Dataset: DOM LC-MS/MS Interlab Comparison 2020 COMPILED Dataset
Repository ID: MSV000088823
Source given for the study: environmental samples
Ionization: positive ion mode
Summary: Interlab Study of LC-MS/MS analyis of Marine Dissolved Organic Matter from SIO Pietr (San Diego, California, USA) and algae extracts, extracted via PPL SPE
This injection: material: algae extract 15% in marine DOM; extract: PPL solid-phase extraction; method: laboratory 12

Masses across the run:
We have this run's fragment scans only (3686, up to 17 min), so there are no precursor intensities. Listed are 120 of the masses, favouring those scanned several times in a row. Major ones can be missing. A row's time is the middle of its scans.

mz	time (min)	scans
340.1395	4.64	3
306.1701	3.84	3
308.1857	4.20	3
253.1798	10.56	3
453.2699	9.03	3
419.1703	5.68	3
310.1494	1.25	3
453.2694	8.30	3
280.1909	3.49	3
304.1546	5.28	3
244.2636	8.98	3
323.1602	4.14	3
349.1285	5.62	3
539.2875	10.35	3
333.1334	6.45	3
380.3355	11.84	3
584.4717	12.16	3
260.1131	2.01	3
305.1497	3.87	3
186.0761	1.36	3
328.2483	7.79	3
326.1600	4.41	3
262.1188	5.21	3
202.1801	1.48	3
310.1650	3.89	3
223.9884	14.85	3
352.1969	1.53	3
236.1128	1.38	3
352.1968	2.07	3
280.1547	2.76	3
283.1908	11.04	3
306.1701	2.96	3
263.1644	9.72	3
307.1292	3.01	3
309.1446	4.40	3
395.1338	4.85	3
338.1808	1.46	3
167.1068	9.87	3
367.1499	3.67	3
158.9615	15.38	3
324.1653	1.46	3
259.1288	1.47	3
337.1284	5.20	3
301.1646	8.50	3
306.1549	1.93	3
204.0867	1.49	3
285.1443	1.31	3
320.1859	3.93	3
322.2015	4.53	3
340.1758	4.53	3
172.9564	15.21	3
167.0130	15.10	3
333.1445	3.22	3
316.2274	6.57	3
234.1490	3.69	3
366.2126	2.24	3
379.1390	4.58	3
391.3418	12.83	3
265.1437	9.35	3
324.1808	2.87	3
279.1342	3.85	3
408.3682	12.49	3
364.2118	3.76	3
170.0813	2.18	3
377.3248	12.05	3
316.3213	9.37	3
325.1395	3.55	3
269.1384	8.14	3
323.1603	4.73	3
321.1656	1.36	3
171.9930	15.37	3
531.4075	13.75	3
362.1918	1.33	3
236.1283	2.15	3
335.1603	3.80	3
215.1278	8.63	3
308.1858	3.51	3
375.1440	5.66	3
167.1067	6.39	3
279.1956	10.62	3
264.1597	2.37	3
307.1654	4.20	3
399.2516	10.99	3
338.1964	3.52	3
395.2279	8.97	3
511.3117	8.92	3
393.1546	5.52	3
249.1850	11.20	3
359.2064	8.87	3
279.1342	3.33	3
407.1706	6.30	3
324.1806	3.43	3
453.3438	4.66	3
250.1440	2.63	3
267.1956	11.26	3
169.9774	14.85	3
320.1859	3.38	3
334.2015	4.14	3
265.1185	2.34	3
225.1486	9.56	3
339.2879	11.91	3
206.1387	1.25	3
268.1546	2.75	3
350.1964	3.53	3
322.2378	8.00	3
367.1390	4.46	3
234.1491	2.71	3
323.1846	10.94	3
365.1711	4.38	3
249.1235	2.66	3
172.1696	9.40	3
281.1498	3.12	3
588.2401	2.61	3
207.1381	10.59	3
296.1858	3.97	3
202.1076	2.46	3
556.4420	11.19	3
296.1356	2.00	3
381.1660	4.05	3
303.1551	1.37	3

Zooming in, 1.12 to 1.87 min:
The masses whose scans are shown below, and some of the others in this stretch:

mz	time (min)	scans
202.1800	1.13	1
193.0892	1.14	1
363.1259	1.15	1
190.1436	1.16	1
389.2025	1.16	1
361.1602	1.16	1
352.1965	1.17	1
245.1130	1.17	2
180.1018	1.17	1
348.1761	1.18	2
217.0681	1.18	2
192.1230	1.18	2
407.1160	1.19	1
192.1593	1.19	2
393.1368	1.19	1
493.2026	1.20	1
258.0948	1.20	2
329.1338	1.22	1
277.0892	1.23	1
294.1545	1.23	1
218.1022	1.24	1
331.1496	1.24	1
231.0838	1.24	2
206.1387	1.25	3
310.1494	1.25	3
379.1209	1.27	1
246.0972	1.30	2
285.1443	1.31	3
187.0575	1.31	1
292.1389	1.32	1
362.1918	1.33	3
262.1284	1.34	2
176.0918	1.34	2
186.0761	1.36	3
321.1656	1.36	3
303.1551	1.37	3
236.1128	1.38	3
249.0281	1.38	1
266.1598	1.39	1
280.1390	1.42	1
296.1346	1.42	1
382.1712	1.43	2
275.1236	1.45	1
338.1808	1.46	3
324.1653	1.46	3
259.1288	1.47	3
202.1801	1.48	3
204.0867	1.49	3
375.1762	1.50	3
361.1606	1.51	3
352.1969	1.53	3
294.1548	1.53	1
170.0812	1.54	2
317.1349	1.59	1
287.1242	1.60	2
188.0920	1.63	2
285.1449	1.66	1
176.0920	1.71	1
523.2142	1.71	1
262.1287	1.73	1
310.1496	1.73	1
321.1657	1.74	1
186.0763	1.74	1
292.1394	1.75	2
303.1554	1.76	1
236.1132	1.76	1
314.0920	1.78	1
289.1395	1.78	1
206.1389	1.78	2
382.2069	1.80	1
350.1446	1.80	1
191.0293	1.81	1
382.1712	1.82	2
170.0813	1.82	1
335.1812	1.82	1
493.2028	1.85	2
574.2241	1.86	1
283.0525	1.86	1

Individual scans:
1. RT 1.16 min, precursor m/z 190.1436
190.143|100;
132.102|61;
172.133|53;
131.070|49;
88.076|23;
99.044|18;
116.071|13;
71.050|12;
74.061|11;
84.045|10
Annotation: Ion formula C9H20NO3+; adduct and structure open.
Peaks:
- 190.143: C9H20NO3+ precursor
- 172.133: C9H18NO2+ (loss of H2O)
- 132.102: C6H14NO2+ (loss of C3H6O)
- 131.070: C6H11O3+ (loss of C3H9N)
- 116.071: C5H10NO2+ (loss of C4H10O)
- 99.044: C5H7O2+
- 88.076: C4H10NO+
- 84.045: C4H6NO+
- 74.061: C3H8NO+
- 71.050: C4H7O+

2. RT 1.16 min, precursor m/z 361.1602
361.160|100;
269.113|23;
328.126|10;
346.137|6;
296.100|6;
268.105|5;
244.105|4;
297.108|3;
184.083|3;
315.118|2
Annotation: Ion C15H25N2O8+, likely [M+H]+ of C15H24N2O8; structure open.

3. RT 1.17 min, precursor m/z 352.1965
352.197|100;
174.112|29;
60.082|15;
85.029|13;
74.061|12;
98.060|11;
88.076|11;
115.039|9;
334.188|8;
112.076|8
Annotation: Ion formula C15H30NO8+; adduct and structure open.
Peaks:
- 352.197: C15H30NO8+ precursor
- 334.188: C15H28NO7+ (loss of H2O)
- 174.112: C8H16NO3+
- 115.039: C5H7O3+
- 112.076: C6H10NO+
- 98.060: C5H8NO+
- 88.076: C4H10NO+
- 85.029: C4H5O2+
- 74.061: C3H8NO+
- 60.082: C3H10N+

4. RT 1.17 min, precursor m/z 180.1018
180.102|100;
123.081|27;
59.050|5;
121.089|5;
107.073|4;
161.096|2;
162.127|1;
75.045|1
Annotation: Ion C10H14NO2+, likely [M+H]+ of C10H13NO2; structure open.
Peaks:
- 180.102: C10H14NO2+ precursor
- 107.073: C7H9N+•
- 75.045: C3H7O2+
- 59.050: C3H7O+

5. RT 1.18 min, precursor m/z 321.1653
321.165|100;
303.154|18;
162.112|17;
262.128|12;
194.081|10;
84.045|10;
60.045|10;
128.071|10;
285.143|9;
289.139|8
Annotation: Ion C13H25N2O7+, likely [M+H]+ of C13H24N2O7; structure open.
Peaks:
- 321.165: C13H25N2O7+ precursor
- 289.139: C12H21N2O6+ (loss of CH4O)
- 262.128: C11H20NO6+ (loss of C2H5NO)
- 162.112: C7H16NO3+
- 128.071: C6H10NO2+
- 84.045: C4H6NO+
- 60.045: C2H6NO+

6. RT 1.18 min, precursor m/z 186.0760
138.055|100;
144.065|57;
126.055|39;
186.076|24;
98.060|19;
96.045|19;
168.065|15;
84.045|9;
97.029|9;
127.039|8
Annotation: Ion formula C8H12NO4+; adduct and structure open.
Peaks:
- 186.076: C8H12NO4+ precursor
- 168.065: C8H10NO3+ (loss of H2O)
- 144.065: C6H10NO3+ (loss of C2H2O)
- 138.055: C7H8NO2+ (loss of CH4O2)
- 127.039: C6H7O3+ (loss of C2H5NO)
- 126.055: C6H8NO2+ (loss of C2H4O2)
- 98.060: C5H8NO+ (loss of C3H4O3)
- 97.029: C5H5O2+ (loss of C3H7NO2)
- 96.045: C5H6NO+ (loss of C3H6O3)
- 84.045: C4H6NO+

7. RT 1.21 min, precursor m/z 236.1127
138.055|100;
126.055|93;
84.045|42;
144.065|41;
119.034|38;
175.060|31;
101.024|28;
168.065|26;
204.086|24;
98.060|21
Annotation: [M+H]+ of C9H17NO6; a weak lead is Methyl 2-acetamido-2-deoxy-glucopyranoside, COC1OC(CO)C(O)C(O)C1NC(C)=O or something close to it.
Peaks:
- 175.060: C7H11O5+ (loss of C2H7NO)
- 168.065: C8H10NO3+
- 144.065: C6H10NO3+ (loss of C3H8O3)
- 138.055: C7H8NO2+
- 126.055: C6H8NO2+
- 119.034: C4H7O4+
- 101.024: C4H5O3+
- 98.060: C5H8NO+
- 84.045: C4H6NO+

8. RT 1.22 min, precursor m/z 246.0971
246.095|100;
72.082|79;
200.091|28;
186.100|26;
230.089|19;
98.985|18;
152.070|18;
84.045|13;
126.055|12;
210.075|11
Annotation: Losses from the precursor: CH2O2 to 200.091, C6H10O5 to 84.045. Fragments with one fitting formula: 126.055 C6H8NO2+, 84.045 C4H6NO+, 72.082 C4H10N+. Formula: undetermined. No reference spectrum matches.

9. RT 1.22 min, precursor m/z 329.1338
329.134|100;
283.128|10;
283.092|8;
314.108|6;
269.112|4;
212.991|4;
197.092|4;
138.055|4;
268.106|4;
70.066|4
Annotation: Ion C14H21N2O7+, likely [M+H]+ of C14H20N2O7; structure open. This scan alone may not settle the call.
Peaks:
- 329.134: C14H21N2O7+ precursor
- 268.106: C12H16N2O5+•
- 197.092: C9H13N2O3+
- 138.055: C7H8NO2+
- 70.066: C4H8N+
Ranked candidates for C14H20N2O7 [M+H]+:
- CC=C(NC1=C(OC)C(=NCC(=O)O)CC(O)(CO)C1)C(=O)O (0.41)
- COC1=C(NCC(=O)O)CC(=CO)C=C1NC(C(=O)O)C(C)O (0.06)
- something else (0.53)

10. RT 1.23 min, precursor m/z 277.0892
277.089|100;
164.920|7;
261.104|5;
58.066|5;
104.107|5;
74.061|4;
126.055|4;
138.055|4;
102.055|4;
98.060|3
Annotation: Fragments with one fitting formula: 102.055 C4H8NO2+, 98.060 C5H8NO+, 74.061 C3H8NO+, 58.066 C3H8N+. Formula: undetermined. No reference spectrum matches.

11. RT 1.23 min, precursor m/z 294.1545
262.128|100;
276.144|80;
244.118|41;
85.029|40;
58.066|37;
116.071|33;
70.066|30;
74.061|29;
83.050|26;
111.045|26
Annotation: Losses from the precursor: H2O to 276.144, CH4O to 262.128. Fragments with one fitting formula: 116.071 C5H10NO2+, 111.045 C6H7O2+, 85.029 C4H5O2+, 83.050 C5H7O+, 74.061 C3H8NO+, 70.066 C4H8N+, 58.066 C3H8N+. Formula: undetermined. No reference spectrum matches.

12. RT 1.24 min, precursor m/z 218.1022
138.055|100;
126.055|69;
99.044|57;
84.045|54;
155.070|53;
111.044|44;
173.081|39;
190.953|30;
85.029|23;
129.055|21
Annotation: Ion formula C9H16NO5+; adduct and structure open.
Peaks:
- 173.081: C8H13O4+ (loss of CH3NO)
- 155.070: C8H11O3+ (loss of CH5NO2)
- 138.055: C7H8NO2+
- 129.055: C6H9O3+ (loss of C3H7NO2)
- 126.055: C6H8NO2+ (loss of C3H8O3)
- 111.044: C6H7O2+
- 99.044: C5H7O2+
- 85.029: C4H5O2+
- 84.045: C4H6NO+

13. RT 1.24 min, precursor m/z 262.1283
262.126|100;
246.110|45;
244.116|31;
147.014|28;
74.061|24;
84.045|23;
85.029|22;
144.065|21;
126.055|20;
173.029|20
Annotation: Fragments with one fitting formula: 144.065 C6H10NO3+, 85.029 C4H5O2+, 84.045 C4H6NO+, 74.061 C3H8NO+. Formula: undetermined. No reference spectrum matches.

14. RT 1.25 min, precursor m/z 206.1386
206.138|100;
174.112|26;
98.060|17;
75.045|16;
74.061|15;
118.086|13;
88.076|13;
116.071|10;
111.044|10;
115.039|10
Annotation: Ion C9H20NO4+, likely [M+H]+ of C9H19NO4; structure open.
Peaks:
- 206.138: C9H20NO4+ precursor
- 174.112: C8H16NO3+ (loss of CH4O)
- 118.086: C5H12NO2+ (loss of C4H8O2)
- 116.071: C5H10NO2+ (loss of C4H10O2)
- 111.044: C6H7O2+
- 98.060: C5H8NO+
- 88.076: C4H10NO+
- 75.045: C3H7O2+
- 74.061: C3H8NO+

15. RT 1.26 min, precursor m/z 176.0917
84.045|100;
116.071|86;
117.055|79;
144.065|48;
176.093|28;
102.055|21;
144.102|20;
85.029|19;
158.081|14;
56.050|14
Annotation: Ion C7H14NO4+, likely [M+H]+ of C7H13NO4; structure open.
Peaks:
- 176.093: C7H14NO4+ precursor
- 158.081: C7H12NO3+ (loss of H2O)
- 144.065: C6H10NO3+ (loss of CH4O)
- 117.055: C5H9O3+ (loss of C2H5NO)
- 116.071: C5H10NO2+ (loss of C2H4O2)
- 102.055: C4H8NO2+ (loss of C3H6O2)
- 85.029: C4H5O2+ (loss of C3H9NO2)
- 84.045: C4H6NO+ (loss of C3H8O3)
- 56.050: C3H6N+

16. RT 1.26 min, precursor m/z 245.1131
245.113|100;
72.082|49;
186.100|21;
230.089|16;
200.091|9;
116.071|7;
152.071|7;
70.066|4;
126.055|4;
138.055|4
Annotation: Ion C10H17N2O5+, likely [M+H]+ of C10H16N2O5; structure open.
Peaks:
- 245.113: C10H17N2O5+ precursor
- 152.071: C8H10NO2+ (loss of C2H7NO3)
- 138.055: C7H8NO2+
- 126.055: C6H8NO2+
- 116.071: C5H10NO2+
- 72.082: C4H10N+
- 70.066: C4H8N+
Ranked candidates for C10H16N2O5 [M+H]+:
- Palythine, COC1=C(N)CC(O)(CO)CC1=NCC(=O)O (0.27)
- something else (0.73)

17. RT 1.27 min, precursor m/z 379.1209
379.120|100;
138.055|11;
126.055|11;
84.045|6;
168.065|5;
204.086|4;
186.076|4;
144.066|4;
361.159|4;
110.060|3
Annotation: Fragments with one fitting formula: 144.066 C6H10NO3+, 126.055 C6H8NO2+, 110.060 C6H8NO+, 84.045 C4H6NO+. Formula: undetermined. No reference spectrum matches.

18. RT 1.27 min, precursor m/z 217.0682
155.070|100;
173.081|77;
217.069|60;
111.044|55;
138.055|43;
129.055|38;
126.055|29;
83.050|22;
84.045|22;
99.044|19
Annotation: Tentative composition C7H14NaO6+. This spectrum alone may not be enough to confirm it.

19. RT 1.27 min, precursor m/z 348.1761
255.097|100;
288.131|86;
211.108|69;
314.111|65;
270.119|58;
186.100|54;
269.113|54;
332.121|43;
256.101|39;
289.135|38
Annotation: Ion C14H26N3O7+, likely [M+NH4]+ of C14H22N2O7; structure open.

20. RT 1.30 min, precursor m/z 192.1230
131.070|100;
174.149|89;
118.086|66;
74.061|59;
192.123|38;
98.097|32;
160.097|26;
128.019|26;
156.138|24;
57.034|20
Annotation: Ion C8H18NO4+, likely [M+H]+ of C8H17NO4; structure open.
Peaks:
- 192.123: C8H18NO4+ precursor
- 160.097: C7H14NO3+ (loss of CH4O)
- 131.070: C6H11O3+ (loss of C2H7NO)
- 118.086: C5H12NO2+ (loss of C3H6O2)
- 98.097: C6H12N+ (loss of C2H6O4)
- 74.061: C3H8NO+
- 57.034: C3H5O+

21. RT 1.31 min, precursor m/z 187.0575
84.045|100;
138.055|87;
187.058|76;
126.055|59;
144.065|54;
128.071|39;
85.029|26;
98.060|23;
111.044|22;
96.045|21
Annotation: Fragments with one fitting formula: 96.045 C5H6NO+. Formula: undetermined. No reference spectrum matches.

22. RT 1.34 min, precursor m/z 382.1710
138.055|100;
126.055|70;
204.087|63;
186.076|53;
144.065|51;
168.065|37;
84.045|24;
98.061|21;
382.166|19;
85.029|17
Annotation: Ion C15H28NO10+, likely [M+H]+ of C15H27NO10; structure open.
Peaks:
- 204.087: C8H14NO5+
- 186.076: C8H12NO4+
- 168.065: C8H10NO3+
- 144.065: C6H10NO3+
- 138.055: C7H8NO2+
- 126.055: C6H8NO2+
- 98.061: C5H8NO+
- 85.029: C4H5O2+
- 84.045: C4H6NO+

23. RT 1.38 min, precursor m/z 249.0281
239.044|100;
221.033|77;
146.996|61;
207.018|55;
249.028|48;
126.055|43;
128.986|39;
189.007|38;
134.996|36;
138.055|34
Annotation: Losses from the precursor: CO to 221.033, C2H2O to 207.018, C2H4O2 to 189.007. Fragments with one fitting formula: 138.055 C7H8NO2+. Formula: undetermined. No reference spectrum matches.

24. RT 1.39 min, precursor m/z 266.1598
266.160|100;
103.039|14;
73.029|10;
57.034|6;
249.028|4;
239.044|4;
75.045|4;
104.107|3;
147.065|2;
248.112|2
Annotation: Tentative composition C11H24NO6+.
Peaks:
- 266.160: C11H24NO6+ precursor
- 147.065: C6H11O4+
- 104.107: C5H14NO+
- 103.039: C4H7O3+
- 75.045: C3H7O2+
- 73.029: C3H5O2+
- 57.034: C3H5O+
Ranked candidates for C11H24NO6 [M]+:
- C[N+](C)(C)CCOC1OC(CO)C(O)C(O)C1O (0.27)
- C[N+](C)(C)CCOCC1OC(O)C(O)C(O)C1O (0.04)
- something else (0.69)

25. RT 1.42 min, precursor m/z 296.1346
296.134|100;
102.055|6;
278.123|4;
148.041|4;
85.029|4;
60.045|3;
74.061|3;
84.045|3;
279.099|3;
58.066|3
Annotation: Ion C11H22NO8+, likely [M+H]+ of C11H21NO8; structure open. This scan alone may not settle the call.
Peaks:
- 296.134: C11H22NO8+ precursor
- 278.123: C11H20NO7+ (loss of H2O)
- 102.055: C4H8NO2+
- 85.029: C4H5O2+
- 84.045: C4H6NO+
- 74.061: C3H8NO+
- 60.045: C2H6NO+
- 58.066: C3H8N+

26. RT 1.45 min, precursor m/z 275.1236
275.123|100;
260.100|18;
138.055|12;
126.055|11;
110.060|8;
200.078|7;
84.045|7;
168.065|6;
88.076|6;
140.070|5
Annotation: Tentative composition C11H19N2O6+.
Peaks:
- 275.123: C11H19N2O6+ precursor
- 168.065: C8H10NO3+
- 140.070: C7H10NO2+
- 138.055: C7H8NO2+
- 126.055: C6H8NO2+
- 110.060: C6H8NO+
- 88.076: C4H10NO+
- 84.045: C4H6NO+

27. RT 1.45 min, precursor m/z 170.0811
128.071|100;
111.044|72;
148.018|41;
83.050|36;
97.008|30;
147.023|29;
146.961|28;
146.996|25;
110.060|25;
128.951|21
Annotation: Ion formula C8H12NO3+; adduct and structure open.
Peaks:
- 128.071: C6H10NO2+ (loss of C2H2O)
- 111.044: C6H7O2+ (loss of C2H5NO)
- 110.060: C6H8NO+ (loss of C2H4O2)
- 83.050: C5H7O+ (loss of C3H5NO2)

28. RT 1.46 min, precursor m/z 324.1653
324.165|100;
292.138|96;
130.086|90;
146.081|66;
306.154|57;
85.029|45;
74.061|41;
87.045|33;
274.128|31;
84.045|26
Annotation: Ion C13H26NO8+, likely [M+H]+ of C13H25NO8; structure open. Class: Organooxygen compounds.
Peaks:
- 324.165: C13H26NO8+ precursor
- 146.081: C6H12NO3+
- 130.086: C6H12NO2+
- 87.045: C4H7O2+
- 85.029: C4H5O2+
- 84.045: C4H6NO+
- 74.061: C3H8NO+

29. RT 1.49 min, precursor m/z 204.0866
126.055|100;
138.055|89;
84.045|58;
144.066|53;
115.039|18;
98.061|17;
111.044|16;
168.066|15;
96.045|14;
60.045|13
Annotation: Ion formula C8H14NO5+; adduct and structure open. May be an in-source fragment.
Peaks:
- 168.066: C8H10NO3+ (loss of 2 H2O)
- 144.066: C6H10NO3+ (loss of C2H4O2)
- 138.055: C7H8NO2+
- 126.055: C6H8NO2+ (loss of C2H6O3)
- 115.039: C5H7O3+ (loss of C3H7NO2)
- 111.044: C6H7O2+ (loss of C2H7NO3)
- 98.061: C5H8NO+
- 96.045: C5H6NO+
- 84.045: C4H6NO+
- 60.045: C2H6NO+

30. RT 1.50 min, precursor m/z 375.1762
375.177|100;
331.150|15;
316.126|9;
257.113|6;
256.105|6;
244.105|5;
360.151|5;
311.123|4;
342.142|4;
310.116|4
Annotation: Ion C16H27N2O8+, likely [M+H]+ of C16H26N2O8; structure open.
Peaks:
- 375.177: C16H27N2O8+ precursor
- 342.142: C15H22N2O7+•
- 316.126: C13H20N2O7+•
- 310.116: C14H18N2O6+•
- 257.113: C11H17N2O5+

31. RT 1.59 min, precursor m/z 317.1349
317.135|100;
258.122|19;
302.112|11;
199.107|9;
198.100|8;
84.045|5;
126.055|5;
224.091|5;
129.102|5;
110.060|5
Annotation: Ion C13H21N2O7+, likely [M+H]+ of C13H20N2O7; structure open.
Peaks:
- 317.135: C13H21N2O7+ precursor
- 302.112: C12H18N2O7+•
- 258.122: C11H18N2O5+•
- 198.100: C9H14N2O3+•
- 129.102: C6H13N2O+
- 126.055: C6H8NO2+
- 110.060: C6H8NO+
- 84.045: C4H6NO+

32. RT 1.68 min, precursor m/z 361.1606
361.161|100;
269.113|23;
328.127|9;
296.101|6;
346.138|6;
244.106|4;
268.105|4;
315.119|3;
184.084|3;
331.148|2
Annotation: Ion C15H25N2O8+, likely [M+H]+ of C15H24N2O8; structure open.
Peaks:
- 361.161: C15H25N2O8+ precursor
- 346.138: C14H22N2O8+•
- 328.127: C14H20N2O7+•
- 315.119: C13H19N2O7+ (loss of C2H6O)
- 296.101: C13H16N2O6+•
- 269.113: C12H17N2O5+ (loss of C3H8O3)
- 268.105: C12H16N2O5+•
- 244.106: C10H16N2O5+•
- 184.084: C8H12N2O3+•

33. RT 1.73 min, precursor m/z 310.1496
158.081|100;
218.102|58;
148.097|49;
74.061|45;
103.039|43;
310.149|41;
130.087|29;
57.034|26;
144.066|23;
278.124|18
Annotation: Ion formula C12H24NO8+; adduct and structure open.
Peaks:
- 310.149: C12H24NO8+ precursor
- 278.124: C11H20NO7+ (loss of CH4O)
- 218.102: C9H16NO5+ (loss of C3H8O3)
- 158.081: C7H12NO3+
- 148.097: C6H14NO3+
- 144.066: C6H10NO3+
- 130.087: C6H12NO2+
- 103.039: C4H7O3+
- 74.061: C3H8NO+
- 57.034: C3H5O+

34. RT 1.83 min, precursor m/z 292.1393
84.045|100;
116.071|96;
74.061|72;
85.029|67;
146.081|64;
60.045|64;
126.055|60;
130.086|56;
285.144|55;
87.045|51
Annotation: Ion formula C12H22NO7+; adduct and structure open.
Peaks:
- 146.081: C6H12NO3+
- 130.086: C6H12NO2+
- 126.055: C6H8NO2+
- 116.071: C5H10NO2+
- 87.045: C4H7O2+
- 85.029: C4H5O2+
- 84.045: C4H6NO+
- 74.061: C3H8NO+
- 60.045: C2H6NO+

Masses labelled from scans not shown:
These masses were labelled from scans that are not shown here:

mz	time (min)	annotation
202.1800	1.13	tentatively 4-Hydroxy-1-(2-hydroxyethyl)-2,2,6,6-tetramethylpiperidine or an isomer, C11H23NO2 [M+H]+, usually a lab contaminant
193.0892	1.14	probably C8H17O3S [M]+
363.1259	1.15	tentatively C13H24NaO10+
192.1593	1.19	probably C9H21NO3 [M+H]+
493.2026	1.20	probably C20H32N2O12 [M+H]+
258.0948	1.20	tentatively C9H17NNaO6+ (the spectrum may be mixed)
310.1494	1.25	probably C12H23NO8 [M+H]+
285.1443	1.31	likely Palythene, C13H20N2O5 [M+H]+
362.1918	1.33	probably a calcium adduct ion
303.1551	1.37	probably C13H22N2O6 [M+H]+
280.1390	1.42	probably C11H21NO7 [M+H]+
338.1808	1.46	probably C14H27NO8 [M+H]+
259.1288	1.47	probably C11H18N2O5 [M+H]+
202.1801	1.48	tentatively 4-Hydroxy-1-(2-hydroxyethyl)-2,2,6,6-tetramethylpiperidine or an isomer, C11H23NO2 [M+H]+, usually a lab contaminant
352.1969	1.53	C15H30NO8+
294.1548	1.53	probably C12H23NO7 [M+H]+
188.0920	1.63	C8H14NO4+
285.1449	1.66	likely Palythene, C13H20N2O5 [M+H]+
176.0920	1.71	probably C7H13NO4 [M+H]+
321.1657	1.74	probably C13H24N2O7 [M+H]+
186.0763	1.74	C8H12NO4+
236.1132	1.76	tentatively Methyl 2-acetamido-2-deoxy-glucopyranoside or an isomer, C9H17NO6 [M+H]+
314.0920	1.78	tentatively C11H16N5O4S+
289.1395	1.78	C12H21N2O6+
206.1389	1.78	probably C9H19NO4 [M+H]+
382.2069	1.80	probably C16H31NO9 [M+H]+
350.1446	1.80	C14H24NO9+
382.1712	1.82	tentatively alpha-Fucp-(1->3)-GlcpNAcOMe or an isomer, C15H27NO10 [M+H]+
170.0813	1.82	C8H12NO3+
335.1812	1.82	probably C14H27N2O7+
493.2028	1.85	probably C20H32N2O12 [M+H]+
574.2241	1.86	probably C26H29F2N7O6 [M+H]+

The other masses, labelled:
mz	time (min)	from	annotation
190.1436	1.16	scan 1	C9H20NO3+
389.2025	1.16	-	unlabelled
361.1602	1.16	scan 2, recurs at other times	probably C15H24N2O8 [M+H]+ (perhaps background, or a peak's tail)
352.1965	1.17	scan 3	C15H30NO8+
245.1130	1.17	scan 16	probably C10H16N2O5 [M+H]+
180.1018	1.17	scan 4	probably C10H13NO2 [M+H]+
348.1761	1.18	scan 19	probably C14H22N2O7 [M+NH4]+
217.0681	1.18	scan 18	tentatively C7H14NaO6+
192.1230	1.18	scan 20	probably C8H17NO4 [M+H]+
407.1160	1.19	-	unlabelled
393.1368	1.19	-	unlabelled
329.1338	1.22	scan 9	probably C14H20N2O7 [M+H]+
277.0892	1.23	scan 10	unlabelled
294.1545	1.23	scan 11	unlabelled
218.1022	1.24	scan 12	C9H16NO5+
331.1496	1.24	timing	probably [M+H]+ of the molecule that gives 348.1761 (C14H22N2O7)
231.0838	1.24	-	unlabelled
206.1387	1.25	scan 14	probably C9H19NO4 [M+H]+
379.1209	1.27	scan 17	unlabelled
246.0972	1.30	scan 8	unlabelled
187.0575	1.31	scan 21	unlabelled
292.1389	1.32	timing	probably [M+H-H2O]+ of the molecule that gives 310.1494 (C12H23NO8)
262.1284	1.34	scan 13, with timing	probably [M+H-H2O]+ of the molecule that gives 280.1390 (C11H21NO7)
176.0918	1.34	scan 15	probably C7H13NO4 [M+H]+
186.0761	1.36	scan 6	C8H12NO4+
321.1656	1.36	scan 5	probably C13H24N2O7 [M+H]+
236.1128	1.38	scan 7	tentatively Methyl 2-acetamido-2-deoxy-glucopyranoside or an isomer, C9H17NO6 [M+H]+
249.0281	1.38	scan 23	unlabelled
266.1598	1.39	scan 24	tentatively C11H24NO6+
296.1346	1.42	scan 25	probably C11H21NO8 [M+H]+
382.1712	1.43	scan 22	probably C15H27NO10 [M+H]+
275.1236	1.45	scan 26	tentatively C11H19N2O6+
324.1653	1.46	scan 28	probably C13H25NO8 [M+H]+
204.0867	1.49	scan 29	C8H14NO5+
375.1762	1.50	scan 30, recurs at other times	probably C16H26N2O8 [M+H]+ (perhaps background, or a peak's tail)
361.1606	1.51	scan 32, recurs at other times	probably C15H24N2O8 [M+H]+ (perhaps background, or a peak's tail)
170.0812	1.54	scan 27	C8H12NO3+
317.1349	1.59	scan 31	probably C13H20N2O7 [M+H]+
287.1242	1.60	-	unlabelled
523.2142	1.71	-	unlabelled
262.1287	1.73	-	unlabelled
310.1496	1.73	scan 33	C12H24NO8+
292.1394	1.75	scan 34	C12H22NO7+
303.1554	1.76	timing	probably [M+H-H2O]+ of the molecule that gives 321.1657 (C13H24N2O7)
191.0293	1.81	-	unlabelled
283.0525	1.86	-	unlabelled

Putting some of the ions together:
- At 1.18 min, 2 masses probably come from one molecule, C14H22N2O7: 348.1761 [M+NH4]+ and 331.1496 [M+H]+.
- At 1.25 min, 2 masses probably come from one molecule, C12H23NO8: 310.1494 [M+H]+ and 292.1389 [M+H-H2O]+.
- At 1.42 min, 2 masses probably come from one molecule, C11H21NO7: 280.1390 [M+H]+ and 262.1284 [M+H-H2O]+.
- At 1.74 min, 2 masses probably come from one molecule, C13H24N2O7: 321.1657 [M+H]+ and 303.1554 [M+H-H2O]+.